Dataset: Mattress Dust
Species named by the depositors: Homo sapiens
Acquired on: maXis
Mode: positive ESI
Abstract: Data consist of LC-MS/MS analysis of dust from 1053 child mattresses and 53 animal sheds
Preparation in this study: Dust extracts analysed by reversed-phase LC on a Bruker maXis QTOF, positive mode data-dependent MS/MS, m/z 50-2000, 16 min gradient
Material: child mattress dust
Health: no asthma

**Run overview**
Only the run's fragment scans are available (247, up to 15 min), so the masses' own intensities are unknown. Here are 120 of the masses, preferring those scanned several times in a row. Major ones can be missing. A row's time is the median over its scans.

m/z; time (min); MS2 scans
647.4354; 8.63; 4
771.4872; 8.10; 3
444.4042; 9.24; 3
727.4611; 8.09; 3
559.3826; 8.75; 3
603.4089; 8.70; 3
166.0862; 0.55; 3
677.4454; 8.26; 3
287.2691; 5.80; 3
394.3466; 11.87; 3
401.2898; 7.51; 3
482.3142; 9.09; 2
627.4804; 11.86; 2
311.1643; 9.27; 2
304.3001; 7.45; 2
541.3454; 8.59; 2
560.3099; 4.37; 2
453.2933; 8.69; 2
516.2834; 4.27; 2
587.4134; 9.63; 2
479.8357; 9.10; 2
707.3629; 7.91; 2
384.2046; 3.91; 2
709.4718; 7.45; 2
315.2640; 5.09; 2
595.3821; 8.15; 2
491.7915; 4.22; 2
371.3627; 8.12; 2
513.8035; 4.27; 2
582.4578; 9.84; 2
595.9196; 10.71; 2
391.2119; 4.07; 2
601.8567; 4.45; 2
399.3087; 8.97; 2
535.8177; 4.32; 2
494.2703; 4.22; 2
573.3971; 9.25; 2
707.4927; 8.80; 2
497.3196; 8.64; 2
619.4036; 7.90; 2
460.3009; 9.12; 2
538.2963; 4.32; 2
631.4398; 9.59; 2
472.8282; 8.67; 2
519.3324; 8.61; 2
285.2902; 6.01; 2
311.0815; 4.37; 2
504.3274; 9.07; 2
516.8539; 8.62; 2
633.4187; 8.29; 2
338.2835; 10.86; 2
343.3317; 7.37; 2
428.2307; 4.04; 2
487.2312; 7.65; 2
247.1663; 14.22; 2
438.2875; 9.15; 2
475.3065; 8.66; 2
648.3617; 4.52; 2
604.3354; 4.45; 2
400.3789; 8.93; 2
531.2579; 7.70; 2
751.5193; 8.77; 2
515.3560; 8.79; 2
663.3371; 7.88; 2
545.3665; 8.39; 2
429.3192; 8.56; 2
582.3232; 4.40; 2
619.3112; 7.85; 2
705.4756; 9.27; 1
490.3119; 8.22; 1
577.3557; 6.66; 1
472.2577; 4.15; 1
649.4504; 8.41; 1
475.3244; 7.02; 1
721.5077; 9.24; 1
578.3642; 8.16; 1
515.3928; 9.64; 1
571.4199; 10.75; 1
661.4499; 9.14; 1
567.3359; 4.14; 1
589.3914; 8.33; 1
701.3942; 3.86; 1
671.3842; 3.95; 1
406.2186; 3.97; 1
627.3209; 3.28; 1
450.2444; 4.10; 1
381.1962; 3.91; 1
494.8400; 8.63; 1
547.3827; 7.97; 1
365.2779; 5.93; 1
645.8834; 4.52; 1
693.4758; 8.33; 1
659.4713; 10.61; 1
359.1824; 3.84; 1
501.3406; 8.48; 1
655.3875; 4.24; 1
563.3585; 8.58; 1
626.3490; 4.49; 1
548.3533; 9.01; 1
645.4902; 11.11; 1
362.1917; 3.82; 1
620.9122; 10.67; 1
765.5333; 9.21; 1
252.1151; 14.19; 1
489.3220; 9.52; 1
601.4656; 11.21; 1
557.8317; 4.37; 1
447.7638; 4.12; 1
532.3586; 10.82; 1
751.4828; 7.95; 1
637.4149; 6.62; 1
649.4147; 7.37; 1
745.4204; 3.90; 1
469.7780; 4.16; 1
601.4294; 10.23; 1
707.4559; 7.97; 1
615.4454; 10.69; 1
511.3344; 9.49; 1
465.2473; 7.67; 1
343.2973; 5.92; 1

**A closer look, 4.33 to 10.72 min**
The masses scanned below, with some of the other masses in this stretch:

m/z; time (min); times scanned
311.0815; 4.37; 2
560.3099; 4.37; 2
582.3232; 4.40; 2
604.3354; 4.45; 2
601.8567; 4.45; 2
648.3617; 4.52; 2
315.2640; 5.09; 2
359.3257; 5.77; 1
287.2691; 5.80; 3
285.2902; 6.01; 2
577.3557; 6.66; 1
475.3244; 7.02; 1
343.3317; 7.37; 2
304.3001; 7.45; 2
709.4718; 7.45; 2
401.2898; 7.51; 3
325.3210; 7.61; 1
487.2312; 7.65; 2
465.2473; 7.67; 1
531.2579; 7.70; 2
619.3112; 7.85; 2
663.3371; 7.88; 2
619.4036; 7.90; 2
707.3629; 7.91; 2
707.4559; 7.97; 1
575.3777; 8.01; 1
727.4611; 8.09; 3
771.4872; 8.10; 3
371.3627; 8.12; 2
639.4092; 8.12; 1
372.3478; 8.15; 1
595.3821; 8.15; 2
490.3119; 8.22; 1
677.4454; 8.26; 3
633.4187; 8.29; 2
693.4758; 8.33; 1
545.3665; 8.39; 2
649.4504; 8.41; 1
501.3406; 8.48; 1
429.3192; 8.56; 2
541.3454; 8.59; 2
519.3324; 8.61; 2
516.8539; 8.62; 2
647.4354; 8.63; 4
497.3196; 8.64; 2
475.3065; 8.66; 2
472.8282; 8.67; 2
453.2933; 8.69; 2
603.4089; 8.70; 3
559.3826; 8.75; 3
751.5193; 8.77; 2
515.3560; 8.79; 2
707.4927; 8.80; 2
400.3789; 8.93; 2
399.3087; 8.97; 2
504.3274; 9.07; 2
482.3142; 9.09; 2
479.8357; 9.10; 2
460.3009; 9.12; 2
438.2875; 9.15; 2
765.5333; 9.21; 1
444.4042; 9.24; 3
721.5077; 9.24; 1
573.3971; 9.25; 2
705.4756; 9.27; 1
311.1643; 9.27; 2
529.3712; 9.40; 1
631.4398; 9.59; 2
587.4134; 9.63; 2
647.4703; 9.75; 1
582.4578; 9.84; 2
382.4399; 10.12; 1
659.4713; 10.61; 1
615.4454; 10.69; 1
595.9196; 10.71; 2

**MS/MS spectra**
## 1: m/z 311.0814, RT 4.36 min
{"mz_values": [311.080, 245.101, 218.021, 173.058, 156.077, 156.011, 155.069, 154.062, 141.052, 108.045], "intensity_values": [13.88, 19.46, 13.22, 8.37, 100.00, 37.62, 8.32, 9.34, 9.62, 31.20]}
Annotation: Assigned ions: 245.101 C12H13N4O2+, 156.077 C6H10N3O2+, 156.011 C6H6NO2S+, 155.069 C8H11O3+, 154.062 C6H8N3O2+, 108.045 C6H6NO+. Likely Sulfadimethoxine, COc1cc(NS(=O)(=O)c2ccc(N)cc2)nc(OC)n1 (C12H14N4O4S, [M+H]+). Confidence 0.78.
Ranked candidates for C12H14N4O4S [M+H]+:
- Sulfadimethoxine, COc1cc(NS(=O)(=O)c2ccc(N)cc2)nc(OC)n1: 0.78
- sulphamoprine, COc1cc(OC)nc(NS(=O)(=O)c2ccc(N)cc2)n1: 0.09
- Sulfadoxine, COc1ncnc(NS(=O)(=O)c2ccc(N)cc2)c1OC: 0.05
- something else: 0.08

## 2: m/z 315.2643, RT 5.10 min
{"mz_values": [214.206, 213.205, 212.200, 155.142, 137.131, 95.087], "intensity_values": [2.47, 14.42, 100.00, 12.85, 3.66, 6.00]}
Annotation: [M+H]+ of C17H34N2O3; best candidate, uncertain: 2-[3-(decanoylamino)propyl-dimethylazaniumyl]acetate, CCCCCCCCCC(=O)NCCC[N+](C)(C)CC(=O)[O-]. Confidence 0.54.
Ranked candidates for C17H34N2O3 [M+H]+:
- 2-[3-(decanoylamino)propyl-dimethylazaniumyl]acetate, CCCCCCCCCC(=O)NCCC[N+](C)(C)CC(=O)[O-]: 0.54
- something else: 0.46

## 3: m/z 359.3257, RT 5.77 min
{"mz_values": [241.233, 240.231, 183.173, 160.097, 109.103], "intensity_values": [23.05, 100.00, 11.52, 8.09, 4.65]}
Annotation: Fragments: 240.231 C15H30NO+, 183.173 C12H23O+. [M]+ of C20H43N2O3; probably CCCCCCCCCCCC(=O)NCCC[N+](C)(C)CC(O)CO or a near isomer. Confidence 0.72. Class: Fatty Acyls.

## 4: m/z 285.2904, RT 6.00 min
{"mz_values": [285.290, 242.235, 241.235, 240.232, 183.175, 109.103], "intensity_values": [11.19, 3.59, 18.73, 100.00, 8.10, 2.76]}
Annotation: Assigned product ions: 240.232 C15H30NO+, 183.175 C12H23O+. [M+H]+ of C17H36N2O; probably N-[3-(Dimethylamino)propyl]dodecanamide, CCCCCCCCCCCC(=O)NCCCN(C)C or a near isomer. Confidence 0.90. Class: Fatty Acyls.

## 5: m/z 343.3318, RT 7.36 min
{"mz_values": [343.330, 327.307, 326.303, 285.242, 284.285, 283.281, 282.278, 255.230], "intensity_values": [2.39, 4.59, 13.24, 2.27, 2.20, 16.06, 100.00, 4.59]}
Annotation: C20H43N2O2+; most likely C20H42N2O2 as [M+H]+. No structure assigned. Confidence 0.99.

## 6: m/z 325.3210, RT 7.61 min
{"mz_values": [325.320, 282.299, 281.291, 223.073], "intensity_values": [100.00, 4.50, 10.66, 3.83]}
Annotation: Best ion formula, uncertain: C20H41N2O+. This scan alone may not settle the call.

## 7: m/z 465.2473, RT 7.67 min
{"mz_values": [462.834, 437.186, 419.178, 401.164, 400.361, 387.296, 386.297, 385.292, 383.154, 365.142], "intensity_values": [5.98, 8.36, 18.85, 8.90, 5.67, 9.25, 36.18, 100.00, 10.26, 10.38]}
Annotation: Tentatively CCCCCCCCCCCCOCCOCCOCCOCCOS(=O)(=O)O or a related isomer (C20H42O8S, [M+Na]+). Confidence 0.66.

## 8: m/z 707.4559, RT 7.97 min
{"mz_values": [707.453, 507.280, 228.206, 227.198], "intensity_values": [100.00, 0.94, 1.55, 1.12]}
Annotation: Tentatively CCCCCCCCCCCC(=O)OCCOCCOCCOCCOCCOCCOCCOCCOCCOCCOCCO or a related isomer (C34H68O13, [M+Na]+). This scan alone may not settle the call. Confidence 0.65.

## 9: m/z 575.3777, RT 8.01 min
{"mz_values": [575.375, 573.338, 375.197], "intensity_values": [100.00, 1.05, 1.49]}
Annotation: C28H56NaO10+; most likely C28H56O10 as [M+Na]+. No structure assigned. This ion alone may not settle the call. Confidence 0.92.

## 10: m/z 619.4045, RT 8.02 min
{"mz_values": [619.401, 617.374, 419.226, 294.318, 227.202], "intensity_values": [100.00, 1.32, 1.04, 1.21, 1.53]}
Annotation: [M+Na]+ of C30H60O11; probably CCCCCCCCCCCC(=O)OCCOCCOCCOCCOCCOCCOCCOCCOCCO or a near isomer. Confidence 0.78.

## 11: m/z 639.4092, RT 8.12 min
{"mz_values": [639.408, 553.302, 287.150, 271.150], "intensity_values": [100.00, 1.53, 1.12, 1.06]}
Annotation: Peaks explained: 553.302 C29H45O10+, 287.150 C14H23O6+, 271.150 C21H19+. Best ion formula, uncertain: C35H59O10+. Confidence 0.70.
Ranked candidates for C35H58O10 [M+H]+:
- CCCCCCC1C(=O)OC(C)C(O)C=CC=CC=CC=CC=C(C)C(O)CC(O)CC(O)CC(O)CC(O)CC(O)CC1O: 0.16
- something else: 0.84

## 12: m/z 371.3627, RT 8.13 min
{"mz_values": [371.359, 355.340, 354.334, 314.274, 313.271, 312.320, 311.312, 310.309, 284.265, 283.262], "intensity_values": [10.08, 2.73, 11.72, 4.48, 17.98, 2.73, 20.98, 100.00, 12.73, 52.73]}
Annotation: C22H47N2O2+; most likely C22H46N2O2 as [M+H]+. No structure assigned. Confidence 0.97.

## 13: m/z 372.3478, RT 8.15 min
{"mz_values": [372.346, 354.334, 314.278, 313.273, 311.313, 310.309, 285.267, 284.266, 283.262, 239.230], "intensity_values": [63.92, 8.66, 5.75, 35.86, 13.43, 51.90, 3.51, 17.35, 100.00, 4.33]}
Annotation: C22H46NO3+; most likely C22H45NO3 as [M+H]+. No structure assigned. Confidence 0.80.
Ranked candidates for C22H46NO3 [M]+:
- 2-hexadecanoyloxyethyl-(2-hydroxyethyl)-dimethylazanium, CCCCCCCCCCCCCCCC(=O)OCC[N+](C)(C)CCO: 0.11
- something else: 0.89

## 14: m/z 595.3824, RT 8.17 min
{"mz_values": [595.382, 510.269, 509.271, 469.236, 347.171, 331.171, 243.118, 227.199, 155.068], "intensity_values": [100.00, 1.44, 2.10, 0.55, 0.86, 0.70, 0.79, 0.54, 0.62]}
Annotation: Best ion formula, uncertain: C33H55O9+. This scan alone may not settle the call. Confidence 0.89.
Ranked candidates for C33H54O9 [M+H]+:
- CC(C)CCC(O)C(C)C1C(OC2OC(CO)C(O)C(O)C2O)CC2C3CC=C4CC(O)CCC4(C)C3CC(=O)C21C: 0.11
- something else: 0.89

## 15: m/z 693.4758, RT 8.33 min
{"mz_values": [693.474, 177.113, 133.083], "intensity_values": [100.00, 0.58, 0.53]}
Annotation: C34H70NaO12+; most likely C34H70O12 as [M+Na]+. No structure assigned. Confidence 0.82. Class: Organooxygen compounds. This ion alone may not settle the call.

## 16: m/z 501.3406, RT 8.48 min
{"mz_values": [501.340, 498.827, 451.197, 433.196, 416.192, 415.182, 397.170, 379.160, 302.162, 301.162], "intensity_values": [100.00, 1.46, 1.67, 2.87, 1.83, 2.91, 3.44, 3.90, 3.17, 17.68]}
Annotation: C25H50NaO8+; most likely C25H50O8 as [M+Na]+. No structure assigned.

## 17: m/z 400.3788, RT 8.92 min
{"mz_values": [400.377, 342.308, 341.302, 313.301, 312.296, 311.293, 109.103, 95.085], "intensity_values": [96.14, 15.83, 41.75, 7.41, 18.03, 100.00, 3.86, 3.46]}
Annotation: C24H50NO3+; most likely C24H50NO3 as [M]+. No structure assigned. Confidence 0.81.

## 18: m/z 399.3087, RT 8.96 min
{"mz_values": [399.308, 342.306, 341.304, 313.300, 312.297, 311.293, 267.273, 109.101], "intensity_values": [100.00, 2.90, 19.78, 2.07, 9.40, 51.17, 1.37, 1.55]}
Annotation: Best ion formula, uncertain: C21H44NaO5+. This ion alone may not settle the call. Confidence 0.71.

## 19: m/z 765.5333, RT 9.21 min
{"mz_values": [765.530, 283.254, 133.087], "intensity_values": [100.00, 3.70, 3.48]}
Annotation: Best ion formula, uncertain: C38H78NaO13+. This ion alone may not settle the call.

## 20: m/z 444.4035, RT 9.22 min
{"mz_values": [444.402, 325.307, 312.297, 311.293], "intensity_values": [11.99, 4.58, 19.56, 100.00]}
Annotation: Fragments: 325.307 C21H41O2+, 311.293 C20H39O2+. Best ion formula, uncertain: C26H54NO4+. Confidence 0.68.
Ranked candidates for C26H54NO4 [M]+:
- CCCCCCCCCCCCCCCCCC(=O)OCC[N+](C)(C)CCOCCO (in silico): 0.11
- something else: 0.89

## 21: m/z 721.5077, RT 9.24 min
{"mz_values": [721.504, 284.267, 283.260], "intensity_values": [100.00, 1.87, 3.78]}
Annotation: Best ion formula, uncertain: C36H74NaO12+. This ion alone may not settle the call.

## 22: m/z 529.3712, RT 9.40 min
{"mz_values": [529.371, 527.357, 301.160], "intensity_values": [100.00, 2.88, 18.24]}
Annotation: Best ion formula, uncertain: C29H53O8+. This scan alone may not settle the call.

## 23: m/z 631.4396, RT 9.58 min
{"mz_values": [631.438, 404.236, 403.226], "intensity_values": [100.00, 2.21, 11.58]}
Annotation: Tentatively CCCCCCCCCCCCCCCC(=O)OCCOCCOCCOCCOCCOCCOCCOCCO or a related isomer (C32H64O10, [M+Na]+). This ion alone may not settle the call. Confidence 0.69.

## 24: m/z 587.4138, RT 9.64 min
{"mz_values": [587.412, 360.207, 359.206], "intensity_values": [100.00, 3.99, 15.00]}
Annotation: C30H60NaO9+; most likely C30H60O9 as [M+Na]+. No structure assigned. This ion alone may not settle the call. Confidence 0.77.

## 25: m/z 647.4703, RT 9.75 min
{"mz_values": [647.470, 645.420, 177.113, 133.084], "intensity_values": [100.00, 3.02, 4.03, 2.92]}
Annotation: The ion is C33H68NaO10+. This ion alone may not settle the call.

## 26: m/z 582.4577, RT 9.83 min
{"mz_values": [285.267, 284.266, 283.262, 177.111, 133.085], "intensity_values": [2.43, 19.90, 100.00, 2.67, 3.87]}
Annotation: [M+NH4]+ of C30H60O9; probably CCCCCCCCCCCCCCCC(=O)OCCOCCOCCOCCOCCOCCOCCO or a near isomer. Confidence 0.75.

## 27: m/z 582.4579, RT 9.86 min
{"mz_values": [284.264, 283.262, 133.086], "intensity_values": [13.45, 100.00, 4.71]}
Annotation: [M+NH4]+ of C30H60O9; probably CCCCCCCCCCCCCCCC(=O)OCCOCCOCCOCCOCCOCCOCCO or a near isomer. Confidence 0.74. Class: Fatty Acyls.

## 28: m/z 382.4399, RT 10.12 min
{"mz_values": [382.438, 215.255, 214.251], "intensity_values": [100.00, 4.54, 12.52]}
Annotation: Tentatively Didodecyl-dimethylammonium, CCCCCCCCCCCC[N+](C)(C)CCCCCCCCCCCC or a related isomer (C26H56N, [M]+). Confidence 0.53.
Ranked candidates for C26H56N [M]+:
- Didodecyl-dimethylammonium, CCCCCCCCCCCC[N+](C)(C)CCCCCCCCCCCC: 0.46
- something else: 0.54

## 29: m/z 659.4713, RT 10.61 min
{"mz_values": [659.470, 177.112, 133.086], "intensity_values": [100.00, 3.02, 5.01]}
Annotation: C34H68NaO10+; most likely C34H68O10 as [M+Na]+. No structure assigned. This scan alone may not settle the call. Confidence 0.82.
Ranked candidates for C34H68O10 [M+Na]+:
- CCCCCCCCCCCCCCCCCC(=O)OCCOCCOCCOCCOCCOCCOCCOCCO: 0.39
- CC(C)CCCCCCCCCCCCCCC(=O)OCCOCCOCCOCCOCCOCCOCCOCCO: 0.09
- something else: 0.52

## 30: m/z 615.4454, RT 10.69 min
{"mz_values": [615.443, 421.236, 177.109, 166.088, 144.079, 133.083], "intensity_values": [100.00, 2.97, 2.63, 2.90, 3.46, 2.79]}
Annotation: Best ion formula, uncertain: C32H64NaO9+. This ion alone may not settle the call.

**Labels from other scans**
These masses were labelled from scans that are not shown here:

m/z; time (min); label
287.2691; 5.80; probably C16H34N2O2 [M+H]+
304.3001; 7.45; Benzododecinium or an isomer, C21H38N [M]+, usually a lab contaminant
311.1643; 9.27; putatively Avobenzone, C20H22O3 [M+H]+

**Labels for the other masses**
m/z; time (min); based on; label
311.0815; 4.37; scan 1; likely Sulfadimethoxine, C12H14N4O4S [M+H]+, often an added standard
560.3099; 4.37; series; likely an ethoxylated polymer, in a series 44.026 Da apart in neutral mass
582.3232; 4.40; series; likely an ethoxylated polymer, in a series 44.026 Da apart in neutral mass
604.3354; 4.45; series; likely an ethoxylated polymer, in a series 44.026 Da apart in neutral mass
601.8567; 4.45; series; likely an ethoxylated polymer, in a series 44.026 Da apart in neutral mass
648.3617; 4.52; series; likely an ethoxylated polymer, in a series 44.026 Da apart in neutral mass
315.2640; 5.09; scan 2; tentatively 2-[3-(decanoylamino)propyl-dimethylazaniumyl]acetate, C17H34N2O3 [M+H]+, usually a lab contaminant
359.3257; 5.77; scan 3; likely CCCCCCCCCCCC(=O)NCCC[N+](C)(C)CC(O)CO or an isomer, C20H43N2O3 [M]+, usually a lab contaminant
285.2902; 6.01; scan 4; likely N-[3-(Dimethylamino)propyl]dodecanamide or an isomer, C17H36N2O [M+H]+, usually a lab contaminant
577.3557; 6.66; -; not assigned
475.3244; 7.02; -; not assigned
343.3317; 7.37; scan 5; probably C20H42N2O2 [M+H]+
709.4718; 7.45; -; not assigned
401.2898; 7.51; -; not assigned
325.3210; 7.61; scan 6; tentatively C20H41N2O+
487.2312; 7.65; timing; probably [M+2Na-H]+ of the molecule that gives 465.2473 (tentatively CCCCCCCCCCCCOCCOCCOCCOCCOS(=O)(=O)O or an isomer), usually a lab contaminant
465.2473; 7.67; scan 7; tentatively CCCCCCCCCCCCOCCOCCOCCOCCOS(=O)(=O)O or an isomer, C20H42O8S [M+Na]+, usually a lab contaminant
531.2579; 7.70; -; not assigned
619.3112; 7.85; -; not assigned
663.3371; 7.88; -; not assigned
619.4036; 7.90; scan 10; likely CCCCCCCCCCCC(=O)OCCOCCOCCOCCOCCOCCOCCOCCOCCO or an isomer, C30H60O11 [M+Na]+, usually a lab contaminant
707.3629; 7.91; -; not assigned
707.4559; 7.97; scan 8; tentatively CCCCCCCCCCCC(=O)OCCOCCOCCOCCOCCOCCOCCOCCOCCOCCOCCO or an isomer, C34H68O13 [M+Na]+, usually a lab contaminant
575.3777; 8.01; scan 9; probably C28H56O10 [M+Na]+
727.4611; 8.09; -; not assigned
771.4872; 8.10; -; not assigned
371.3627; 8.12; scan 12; probably C22H46N2O2 [M+H]+
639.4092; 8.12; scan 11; tentatively C35H59O10+
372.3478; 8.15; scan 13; probably C22H45NO3 [M+H]+
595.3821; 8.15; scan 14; tentatively C33H55O9+
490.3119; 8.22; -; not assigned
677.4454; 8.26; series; likely an ethoxylated polymer, in a series 44.026 Da apart in neutral mass
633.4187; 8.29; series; likely an ethoxylated polymer, in a series 44.026 Da apart in neutral mass
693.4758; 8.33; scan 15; probably C34H70O12 [M+Na]+
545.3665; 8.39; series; likely an ethoxylated polymer, in a series 44.026 Da apart in neutral mass
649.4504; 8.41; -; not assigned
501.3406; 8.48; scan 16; probably C25H50O8 [M+Na]+, in a PEG-type series, so probably a contaminant
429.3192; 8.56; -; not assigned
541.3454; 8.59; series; likely an ethoxylated polymer, in a series 44.026 Da apart in neutral mass
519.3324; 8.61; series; likely an ethoxylated polymer, in a series 44.026 Da apart in neutral mass
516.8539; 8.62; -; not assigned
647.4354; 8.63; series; likely an ethoxylated polymer, in a series 44.026 Da apart in neutral mass
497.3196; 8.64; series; likely an ethoxylated polymer, in a series 44.026 Da apart in neutral mass
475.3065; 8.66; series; likely an ethoxylated polymer, in a series 44.026 Da apart in neutral mass
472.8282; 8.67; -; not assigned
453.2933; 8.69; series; likely an ethoxylated polymer, in a series 44.026 Da apart in neutral mass
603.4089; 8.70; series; likely an ethoxylated polymer, in a series 44.026 Da apart in neutral mass
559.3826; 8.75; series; likely an ethoxylated polymer, in a series 44.026 Da apart in neutral mass
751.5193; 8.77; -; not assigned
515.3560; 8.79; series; likely an ethoxylated polymer, in a series 44.026 Da apart in neutral mass
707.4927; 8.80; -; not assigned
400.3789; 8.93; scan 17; probably C24H50NO3 [M]+
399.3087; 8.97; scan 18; tentatively C21H44NaO5+
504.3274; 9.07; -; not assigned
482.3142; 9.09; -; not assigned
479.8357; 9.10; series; likely an ethoxylated polymer, in a series 44.026 Da apart in neutral mass
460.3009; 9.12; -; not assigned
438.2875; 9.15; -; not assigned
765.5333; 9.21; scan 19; tentatively C38H78NaO13+
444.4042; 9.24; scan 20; tentatively C26H54NO4+
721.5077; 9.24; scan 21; tentatively C36H74NaO12+
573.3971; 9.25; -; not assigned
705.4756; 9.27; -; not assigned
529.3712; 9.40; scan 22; tentatively C29H53O8+
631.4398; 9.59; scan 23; tentatively CCCCCCCCCCCCCCCC(=O)OCCOCCOCCOCCOCCOCCOCCOCCO or an isomer, C32H64O10 [M+Na]+, usually a lab contaminant
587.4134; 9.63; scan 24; probably C30H60O9 [M+Na]+
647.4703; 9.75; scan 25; probably C33H68NaO10+
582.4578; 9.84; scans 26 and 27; likely CCCCCCCCCCCCCCCC(=O)OCCOCCOCCOCCOCCOCCOCCO or an isomer, C30H60O9 [M+NH4]+, usually a lab contaminant
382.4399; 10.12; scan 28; tentatively Didodecyl-dimethylammonium or an isomer, C26H56N [M]+, usually a lab contaminant
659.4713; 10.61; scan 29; probably C34H68O10 [M+Na]+
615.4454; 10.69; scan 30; tentatively C32H64NaO9+
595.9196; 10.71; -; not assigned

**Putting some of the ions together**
- At 7.67 min, 2 masses probably come from one molecule, tentatively CCCCCCCCCCCCOCCOCCOCCOCCOS(=O)(=O)O or an isomer (C20H42O8S), usually a lab contaminant: 465.2473 [M+Na]+ and 487.2312 [M+2Na-H]+.